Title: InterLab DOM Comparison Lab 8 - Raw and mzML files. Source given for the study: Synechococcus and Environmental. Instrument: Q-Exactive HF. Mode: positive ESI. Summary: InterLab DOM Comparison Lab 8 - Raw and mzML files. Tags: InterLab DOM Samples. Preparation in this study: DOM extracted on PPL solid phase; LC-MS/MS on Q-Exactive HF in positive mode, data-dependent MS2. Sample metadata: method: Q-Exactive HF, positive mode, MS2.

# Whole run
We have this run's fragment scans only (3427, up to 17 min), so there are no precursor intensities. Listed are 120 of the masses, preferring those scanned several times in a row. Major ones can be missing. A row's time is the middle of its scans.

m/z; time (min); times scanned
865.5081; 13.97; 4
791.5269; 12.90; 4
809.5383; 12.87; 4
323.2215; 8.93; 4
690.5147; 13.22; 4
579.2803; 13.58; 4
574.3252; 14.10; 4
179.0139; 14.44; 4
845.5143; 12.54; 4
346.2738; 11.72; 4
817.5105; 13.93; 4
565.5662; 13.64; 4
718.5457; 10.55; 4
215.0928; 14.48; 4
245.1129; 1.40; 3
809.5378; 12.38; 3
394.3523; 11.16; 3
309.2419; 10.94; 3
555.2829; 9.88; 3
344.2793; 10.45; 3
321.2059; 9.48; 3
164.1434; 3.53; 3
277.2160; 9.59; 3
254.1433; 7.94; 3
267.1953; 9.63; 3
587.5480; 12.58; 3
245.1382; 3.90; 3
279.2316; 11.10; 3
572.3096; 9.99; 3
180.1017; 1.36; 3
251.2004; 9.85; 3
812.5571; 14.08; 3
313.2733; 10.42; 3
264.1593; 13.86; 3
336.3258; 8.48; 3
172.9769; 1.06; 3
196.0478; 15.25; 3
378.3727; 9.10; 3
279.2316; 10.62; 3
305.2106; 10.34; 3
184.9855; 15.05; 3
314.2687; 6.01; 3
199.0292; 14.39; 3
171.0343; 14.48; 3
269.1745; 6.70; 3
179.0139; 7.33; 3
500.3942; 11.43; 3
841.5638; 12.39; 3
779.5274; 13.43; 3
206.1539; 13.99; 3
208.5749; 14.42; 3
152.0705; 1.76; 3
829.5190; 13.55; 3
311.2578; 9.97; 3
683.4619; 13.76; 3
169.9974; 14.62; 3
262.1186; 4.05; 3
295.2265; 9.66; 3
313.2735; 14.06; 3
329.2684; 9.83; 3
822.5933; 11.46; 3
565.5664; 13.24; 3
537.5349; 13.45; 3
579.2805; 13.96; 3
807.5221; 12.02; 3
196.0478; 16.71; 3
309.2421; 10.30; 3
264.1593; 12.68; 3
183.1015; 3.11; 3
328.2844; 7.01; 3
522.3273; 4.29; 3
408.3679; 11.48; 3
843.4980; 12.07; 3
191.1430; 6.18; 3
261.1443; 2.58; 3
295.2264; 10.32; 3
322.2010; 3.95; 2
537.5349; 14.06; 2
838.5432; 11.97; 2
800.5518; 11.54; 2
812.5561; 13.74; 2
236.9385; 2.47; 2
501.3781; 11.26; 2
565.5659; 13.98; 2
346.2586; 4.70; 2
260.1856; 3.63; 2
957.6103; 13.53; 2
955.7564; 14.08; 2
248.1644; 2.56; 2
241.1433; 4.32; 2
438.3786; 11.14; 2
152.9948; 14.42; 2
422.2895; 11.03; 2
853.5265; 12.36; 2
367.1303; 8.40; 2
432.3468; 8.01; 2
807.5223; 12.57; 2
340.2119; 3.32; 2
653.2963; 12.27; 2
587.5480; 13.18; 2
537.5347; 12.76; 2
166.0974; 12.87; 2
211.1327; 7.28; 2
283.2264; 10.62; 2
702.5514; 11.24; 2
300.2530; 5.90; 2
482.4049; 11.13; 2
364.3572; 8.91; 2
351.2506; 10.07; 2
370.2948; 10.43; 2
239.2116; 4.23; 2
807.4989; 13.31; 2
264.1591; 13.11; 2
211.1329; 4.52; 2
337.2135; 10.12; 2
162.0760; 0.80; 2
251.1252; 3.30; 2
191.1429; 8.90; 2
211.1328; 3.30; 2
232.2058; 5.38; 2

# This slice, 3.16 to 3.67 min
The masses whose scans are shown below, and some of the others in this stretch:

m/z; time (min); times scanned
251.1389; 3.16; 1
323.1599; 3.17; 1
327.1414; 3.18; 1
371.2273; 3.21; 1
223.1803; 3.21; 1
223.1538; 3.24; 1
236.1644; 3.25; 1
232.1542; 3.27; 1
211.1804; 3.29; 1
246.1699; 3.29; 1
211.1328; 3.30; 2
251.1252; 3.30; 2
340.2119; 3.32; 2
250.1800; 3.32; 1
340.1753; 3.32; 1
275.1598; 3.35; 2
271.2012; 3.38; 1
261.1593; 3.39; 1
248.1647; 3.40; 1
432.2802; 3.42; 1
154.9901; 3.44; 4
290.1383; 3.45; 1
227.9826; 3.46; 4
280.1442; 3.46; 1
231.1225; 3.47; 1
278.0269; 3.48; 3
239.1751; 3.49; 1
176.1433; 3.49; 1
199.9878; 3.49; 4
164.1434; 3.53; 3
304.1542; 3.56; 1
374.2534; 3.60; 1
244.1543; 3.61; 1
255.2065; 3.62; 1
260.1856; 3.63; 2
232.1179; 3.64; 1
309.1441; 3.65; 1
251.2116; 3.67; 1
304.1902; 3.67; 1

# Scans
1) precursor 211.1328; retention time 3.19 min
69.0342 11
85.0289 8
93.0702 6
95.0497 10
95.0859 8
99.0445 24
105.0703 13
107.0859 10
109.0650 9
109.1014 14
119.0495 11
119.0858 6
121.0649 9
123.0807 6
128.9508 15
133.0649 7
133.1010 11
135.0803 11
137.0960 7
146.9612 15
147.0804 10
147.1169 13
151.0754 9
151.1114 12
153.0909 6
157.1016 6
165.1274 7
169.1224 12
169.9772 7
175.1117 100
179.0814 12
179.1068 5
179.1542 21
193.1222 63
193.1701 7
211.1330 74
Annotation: The ion is C12H19O3+. Confidence 1.00.
Peak formulas, by exact mass:
- 211.1330 precursor
- 193.1222 C12H17O2+ (loss of H2O)
- 179.1068 C11H15O2+ (loss of CH4O)
- 175.1117 C12H15O+ (loss of 2 H2O)
- 169.1224 C10H17O2+ (loss of C2H2O)
- 165.1274 C11H17O+ (loss of CH2O2)
- 157.1016 C12H13+ (loss of 3 H2O)
- 153.0909 C9H13O2+ (loss of C3H6O)
- 151.1114 C10H15O+ (loss of C2H4O2)
- 151.0754 C9H11O2+ (loss of C3H8O)
- 147.1169 C11H15+ (loss of CH2O2 + H2O)
- 147.0804 C10H11O+
- 137.0960 C9H13O+ (loss of C3H6O2)
- 135.0803 C9H11O+ (loss of C3H8O2)
- 133.1010 C10H13+ (loss of C2H6O3)
- 133.0649 C9H9O+
- 123.0807 C8H11O+ (loss of C4H8O2)
- 121.0649 C8H9O+ (loss of C4H10O2)
- 119.0858 C9H11+ (loss of C3H8O3)
- 109.1014 C8H13+ (loss of C4H6O3)
- 109.0650 C7H9O+ (loss of C5H10O2)
- 107.0859 C8H11+ (loss of C4H8O3)
- 105.0703 C8H9+ (loss of C4H10O3)
- 99.0445 C5H7O2+ (loss of C7H12O)
- 95.0859 C7H11+ (loss of C5H8O3)
- 95.0497 C6H7O+ (loss of C6H12O2)
- 93.0702 C7H9+ (loss of C5H10O3)
- 85.0289 C4H5O2+ (loss of C8H14O)
- 69.0342 C4H5O+ (loss of C8H14O2)

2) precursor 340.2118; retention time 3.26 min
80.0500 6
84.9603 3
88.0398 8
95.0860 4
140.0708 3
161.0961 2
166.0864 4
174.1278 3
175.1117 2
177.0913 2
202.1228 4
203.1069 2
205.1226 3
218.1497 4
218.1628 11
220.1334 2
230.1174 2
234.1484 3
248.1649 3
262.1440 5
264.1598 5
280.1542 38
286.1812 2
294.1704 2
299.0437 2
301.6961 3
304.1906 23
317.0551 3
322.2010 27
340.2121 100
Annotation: The ion is C18H30NO5+. Confidence 0.99.
Peak formulas, by exact mass:
- 340.2121 precursor
- 322.2010 C18H28NO4+ (loss of H2O)
- 304.1906 C18H26NO3+ (loss of 2 H2O)
- 294.1704 C16H24NO4+ (loss of C2H6O)
- 286.1812 C18H24NO2+ (loss of 3 H2O)
- 280.1542 C15H22NO4+ (loss of C3H8O)
- 264.1598 C15H22NO3+ (loss of C3H8O2)
- 262.1440 C15H20NO3+
- 248.1649 C15H22NO2+ (loss of C3H8O3)
- 234.1484 C14H20NO2+ (loss of C4H10O3)
- 220.1334 C13H18NO2+ (loss of C5H12O3)
- 205.1226 C13H17O2+ (loss of C5H13NO3)
- 177.0913 C11H13O2+ (loss of C7H17NO3)
- 175.1117 C12H15O+ (loss of C6H15NO4)
- 174.1278 C12H16N+ (loss of C6H14O5)
- 166.0864 C9H12NO2+ (loss of C9H18O3)
- 161.0961 C11H13O+ (loss of C7H17NO4)
- 140.0708 C7H10NO2+
- 95.0860 C7H11+
- 88.0398 C3H6NO2+
- 80.0500 C5H6N+

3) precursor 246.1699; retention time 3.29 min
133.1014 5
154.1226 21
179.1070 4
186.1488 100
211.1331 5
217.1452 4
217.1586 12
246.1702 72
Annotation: The ion is C12H24NO4+. Confidence 1.00. Class: Carboxylic acids and derivatives.
Peak formulas, by exact mass:
- 246.1702 precursor
- 211.1331 C12H19O3+ (loss of H2O + NH3)
- 186.1488 C10H20NO2+ (loss of C2H4O2)
- 179.1070 C11H15O2+
- 154.1226 C9H16NO+ (loss of C3H8O3)
- 133.1014 C10H13+

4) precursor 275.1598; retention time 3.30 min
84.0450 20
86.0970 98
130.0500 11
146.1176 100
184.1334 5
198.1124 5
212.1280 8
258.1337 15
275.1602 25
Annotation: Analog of gamma-Glutamylleucine (CC(C)CC(NC(=O)CCC(N)C(=O)O)C(=O)O); mass difference +14.0157, +CH2. Ion C12H23N2O5+, neutral C12H22N2O5. Most simply one more CH2 (methylated form or homolog), position undetermined.
Peak formulas, by exact mass:
- 275.1602 precursor
- 258.1337 C12H20NO5+ (loss of NH3)
- 212.1280 C11H18NO3+ (loss of CH5NO2)
- 198.1124 C10H16NO3+ (loss of C2H7NO2)
- 184.1334 C10H18NO2+ (loss of C2H5NO3)
- 146.1176 C7H16NO2+ (loss of C5H7NO3)
- 130.0500 C5H8NO3+ (loss of C7H15NO2)
- 86.0970 C5H12N+ (loss of C7H11NO5)
- 84.0450 C4H6NO+ (loss of C8H17NO4)

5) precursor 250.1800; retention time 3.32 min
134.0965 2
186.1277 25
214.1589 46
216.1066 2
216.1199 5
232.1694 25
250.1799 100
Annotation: Ion C15H24NO2+, likely [M+H]+ of C15H23NO2; structure open. Confidence 0.95.
Peak formulas, by exact mass:
- 250.1799 precursor
- 232.1694 C15H22NO+ (loss of H2O)
- 214.1589 C15H20N+ (loss of 2 H2O)
- 186.1277 C13H16N+
- 134.0965 C9H12N+ (loss of C6H12O2)

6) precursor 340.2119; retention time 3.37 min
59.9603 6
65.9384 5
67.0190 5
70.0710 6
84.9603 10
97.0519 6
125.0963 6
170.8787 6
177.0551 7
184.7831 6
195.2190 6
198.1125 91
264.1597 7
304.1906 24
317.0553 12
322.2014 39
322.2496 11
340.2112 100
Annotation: Tentative composition C18H30NO5+. Confidence 0.66.
Peak formulas, by exact mass:
- 340.2112 precursor
- 322.2014 C18H28NO4+ (loss of H2O)
- 304.1906 C18H26NO3+ (loss of 2 H2O)
- 264.1597 C15H22NO3+ (loss of C3H8O2)
- 198.1125 C10H16NO3+ (loss of C8H14O2)
- 177.0551 C10H9O3+
- 125.0963 C8H13O+

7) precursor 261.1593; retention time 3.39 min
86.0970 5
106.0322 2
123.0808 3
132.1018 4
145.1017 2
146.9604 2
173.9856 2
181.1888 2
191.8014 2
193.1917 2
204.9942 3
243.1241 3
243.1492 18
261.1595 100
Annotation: The ion is C15H21N2O2+. Confidence 0.96.
Peak formulas, by exact mass:
- 261.1595 precursor
- 243.1492 C15H19N2O+ (loss of H2O)
- 145.1017 C11H13+ (loss of C4H8N2O2)
- 132.1018 C6H14NO2+ (loss of C9H7N)
- 123.0808 C8H11O+ (loss of C7H10N2O)
- 86.0970 C5H12N+ (loss of C10H9NO2)

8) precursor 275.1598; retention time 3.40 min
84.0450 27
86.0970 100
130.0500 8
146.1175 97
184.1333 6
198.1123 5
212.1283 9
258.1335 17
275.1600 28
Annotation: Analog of gamma-Glutamylleucine (CC(C)CC(NC(=O)CCC(N)C(=O)O)C(=O)O); mass difference +14.0157, +CH2. That gives C12H22N2O5 ([M+H]+). Suggests one more CH2 (methylated form or homolog).
Peak formulas, by exact mass:
- 275.1600 precursor
- 258.1335 C12H20NO5+ (loss of NH3)
- 212.1283 C11H18NO3+ (loss of CH5NO2)
- 198.1123 C10H16NO3+ (loss of C2H7NO2)
- 184.1333 C10H18NO2+ (loss of C2H5NO3)
- 146.1175 C7H16NO2+ (loss of C5H7NO3)
- 130.0500 C5H8NO3+ (loss of C7H15NO2)
- 86.0970 C5H12N+ (loss of C7H11NO5)
- 84.0450 C4H6NO+ (loss of C8H17NO4)

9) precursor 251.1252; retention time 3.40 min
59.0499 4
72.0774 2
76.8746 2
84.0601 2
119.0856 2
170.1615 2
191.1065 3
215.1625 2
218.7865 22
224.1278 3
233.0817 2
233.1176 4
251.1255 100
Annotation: Tentative composition C12H20NaO4+. Another ion of the same compound would help confirm this.

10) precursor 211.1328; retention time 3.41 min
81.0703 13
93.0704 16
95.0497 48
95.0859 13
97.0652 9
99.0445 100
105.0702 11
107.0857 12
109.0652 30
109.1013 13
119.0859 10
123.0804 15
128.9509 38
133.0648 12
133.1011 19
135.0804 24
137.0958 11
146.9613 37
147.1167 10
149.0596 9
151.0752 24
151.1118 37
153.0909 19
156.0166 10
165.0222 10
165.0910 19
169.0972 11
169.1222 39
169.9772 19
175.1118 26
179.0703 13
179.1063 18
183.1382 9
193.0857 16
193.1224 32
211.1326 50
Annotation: The ion is C12H19O3+. Confidence 1.00.
Peak formulas, by exact mass:
- 211.1326 precursor
- 193.1224 C12H17O2+ (loss of H2O)
- 183.1382 C11H19O2+ (loss of CO)
- 179.1063 C11H15O2+ (loss of CH4O)
- 175.1118 C12H15O+ (loss of 2 H2O)
- 169.1222 C10H17O2+ (loss of C2H2O)
- 165.0910 C10H13O2+ (loss of C2H6O)
- 153.0909 C9H13O2+ (loss of C3H6O)
- 151.1118 C10H15O+ (loss of C2H4O2)
- 151.0752 C9H11O2+ (loss of C3H8O)
- 149.0596 C9H9O2+
- 147.1167 C11H15+ (loss of CH2O2 + H2O)
- 137.0958 C9H13O+ (loss of C3H6O2)
- 135.0804 C9H11O+ (loss of C3H8O2)
- 133.1011 C10H13+ (loss of C2H6O3)
- 133.0648 C9H9O+
- 123.0804 C8H11O+ (loss of C4H8O2)
- 119.0859 C9H11+ (loss of C3H8O3)
- 109.1013 C8H13+ (loss of C4H6O3)
- 109.0652 C7H9O+ (loss of C5H10O2)
- 107.0857 C8H11+ (loss of C4H8O3)
- 105.0702 C8H9+ (loss of C4H10O3)
- 99.0445 C5H7O2+ (loss of C7H12O)
- 97.0652 C6H9O+ (loss of C6H10O2)
- 95.0859 C7H11+ (loss of C5H8O3)
- 95.0497 C6H7O+ (loss of C6H12O2)
- 93.0704 C7H9+ (loss of C5H10O3)
- 81.0703 C6H9+ (loss of C6H10O3)

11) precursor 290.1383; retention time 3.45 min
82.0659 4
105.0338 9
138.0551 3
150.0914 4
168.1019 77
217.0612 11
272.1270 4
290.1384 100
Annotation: Level 2: Benzoylecgonine | C16H19NO4 | [M+H]+ | CN1C2CCC1C(C(=O)O)C(OC(=O)c1ccccc1)C2.
Peak formulas, by exact mass:
- 290.1384 precursor
- 168.1019 C9H14NO2+ (piece *C1CC2CCC(C1C(=O)O)N2C)
- 150.0914 C9H12NO+ (loss of C7H8O3)
- 105.0338 C7H5O+ benzoyl
- 82.0659 C5H8N+

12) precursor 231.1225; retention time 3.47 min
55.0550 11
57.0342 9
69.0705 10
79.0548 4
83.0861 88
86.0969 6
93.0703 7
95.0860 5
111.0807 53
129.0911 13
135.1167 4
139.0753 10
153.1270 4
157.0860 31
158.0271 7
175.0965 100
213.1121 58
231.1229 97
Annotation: The ion is C11H19O5+. Confidence 0.99.
Peak formulas, by exact mass:
- 231.1229 precursor
- 213.1121 C11H17O4+ (loss of H2O)
- 175.0965 C8H15O4+ (loss of C3H4O)
- 157.0860 C8H13O3+ (loss of C3H6O2)
- 153.1270 C10H17O+ (loss of CH2O4)
- 139.0753 C8H11O2+ (loss of C3H8O3)
- 135.1167 C10H15+ (loss of CH4O5)
- 129.0911 C7H13O2+ (loss of C4H6O3)
- 111.0807 C7H11O+ (loss of C4H8O4)
- 95.0860 C7H11+ (loss of C4H8O5)
- 93.0703 C7H9+ (loss of C4H10O5)
- 83.0861 C6H11+ (loss of C5H8O5)
- 79.0548 C6H7+ (loss of C5H12O5)
- 69.0705 C5H9+ (loss of C6H10O5)
- 57.0342 C3H5O+ (loss of C8H14O4)
- 55.0550 C4H7+ (loss of C7H12O5)
Ranked candidates for C11H18O5 [M+H]+:
- 8-(oxiran-2-ylmethoxy)-8-oxooctanoic acid, O=C(O)CCCCCCC(=O)OCC1CO1 (0.24)
- O=C1CCCCCCC(=O)OC(CO)CO1 (in silico) (0.03)
- other (0.73)

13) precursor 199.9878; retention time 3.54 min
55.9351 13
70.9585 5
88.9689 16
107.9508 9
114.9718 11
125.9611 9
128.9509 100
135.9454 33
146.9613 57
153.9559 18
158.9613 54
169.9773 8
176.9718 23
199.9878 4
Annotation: Likely inorganic or metal-containing ion. Confidence 0.80.

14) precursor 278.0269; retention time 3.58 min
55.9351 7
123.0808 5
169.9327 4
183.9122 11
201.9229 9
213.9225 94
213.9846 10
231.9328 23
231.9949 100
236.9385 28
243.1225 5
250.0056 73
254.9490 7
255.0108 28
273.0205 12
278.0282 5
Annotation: Likely metal adduct ion. Confidence 0.59.

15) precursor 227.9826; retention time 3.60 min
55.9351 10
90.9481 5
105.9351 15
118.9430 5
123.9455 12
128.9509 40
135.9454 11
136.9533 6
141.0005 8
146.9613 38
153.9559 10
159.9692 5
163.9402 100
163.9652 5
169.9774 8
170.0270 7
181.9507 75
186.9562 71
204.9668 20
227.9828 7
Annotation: Likely inorganic or metal-containing ion. Confidence 0.80.

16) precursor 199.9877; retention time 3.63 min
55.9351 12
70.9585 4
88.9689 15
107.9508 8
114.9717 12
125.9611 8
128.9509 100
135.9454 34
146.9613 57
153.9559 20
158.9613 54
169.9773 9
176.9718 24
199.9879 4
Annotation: Likely inorganic or metal-containing ion. Confidence 0.80.

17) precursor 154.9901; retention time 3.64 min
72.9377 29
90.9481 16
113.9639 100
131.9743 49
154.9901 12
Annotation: Likely inorganic or metal-containing ion. Confidence 0.80.

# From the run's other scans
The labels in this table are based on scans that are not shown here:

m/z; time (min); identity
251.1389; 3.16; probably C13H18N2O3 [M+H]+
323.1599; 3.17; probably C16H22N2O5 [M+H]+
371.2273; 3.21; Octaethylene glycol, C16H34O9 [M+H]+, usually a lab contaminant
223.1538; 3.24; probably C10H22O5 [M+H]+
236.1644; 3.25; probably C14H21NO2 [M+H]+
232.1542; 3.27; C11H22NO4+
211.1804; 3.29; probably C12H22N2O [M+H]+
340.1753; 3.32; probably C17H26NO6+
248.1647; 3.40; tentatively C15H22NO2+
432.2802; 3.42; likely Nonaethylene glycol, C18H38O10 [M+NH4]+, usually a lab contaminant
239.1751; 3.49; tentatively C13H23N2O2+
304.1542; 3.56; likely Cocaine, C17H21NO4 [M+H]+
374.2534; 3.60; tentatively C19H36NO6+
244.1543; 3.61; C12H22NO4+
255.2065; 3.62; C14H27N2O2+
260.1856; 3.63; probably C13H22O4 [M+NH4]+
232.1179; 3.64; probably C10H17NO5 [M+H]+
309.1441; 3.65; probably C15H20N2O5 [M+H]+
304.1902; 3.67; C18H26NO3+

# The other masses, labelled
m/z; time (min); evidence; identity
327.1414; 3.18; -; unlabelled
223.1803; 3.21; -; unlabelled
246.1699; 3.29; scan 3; C12H24NO4+
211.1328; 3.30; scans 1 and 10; C12H19O3+
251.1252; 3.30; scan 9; tentatively C12H20NaO4+
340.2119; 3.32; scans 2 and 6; C18H30NO5+
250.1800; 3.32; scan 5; probably C15H23NO2 [M+H]+
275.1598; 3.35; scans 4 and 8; probably C12H22N2O5 [M+H]+
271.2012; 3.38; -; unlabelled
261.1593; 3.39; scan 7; C15H21N2O2+
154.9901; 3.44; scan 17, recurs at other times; probably an inorganic or metal-containing ion (perhaps background, or a peak's tail)
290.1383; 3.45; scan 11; putatively Benzoylecgonine, C16H19NO4 [M+H]+
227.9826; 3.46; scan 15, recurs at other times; probably an inorganic or metal-containing ion (perhaps background, or a peak's tail)
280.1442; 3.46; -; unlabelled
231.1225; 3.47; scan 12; C11H19O5+
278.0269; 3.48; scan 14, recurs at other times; probably a metal adduct ion (perhaps background, or a peak's tail)
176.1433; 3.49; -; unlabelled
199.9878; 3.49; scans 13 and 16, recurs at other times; probably an inorganic or metal-containing ion (perhaps background, or a peak's tail)
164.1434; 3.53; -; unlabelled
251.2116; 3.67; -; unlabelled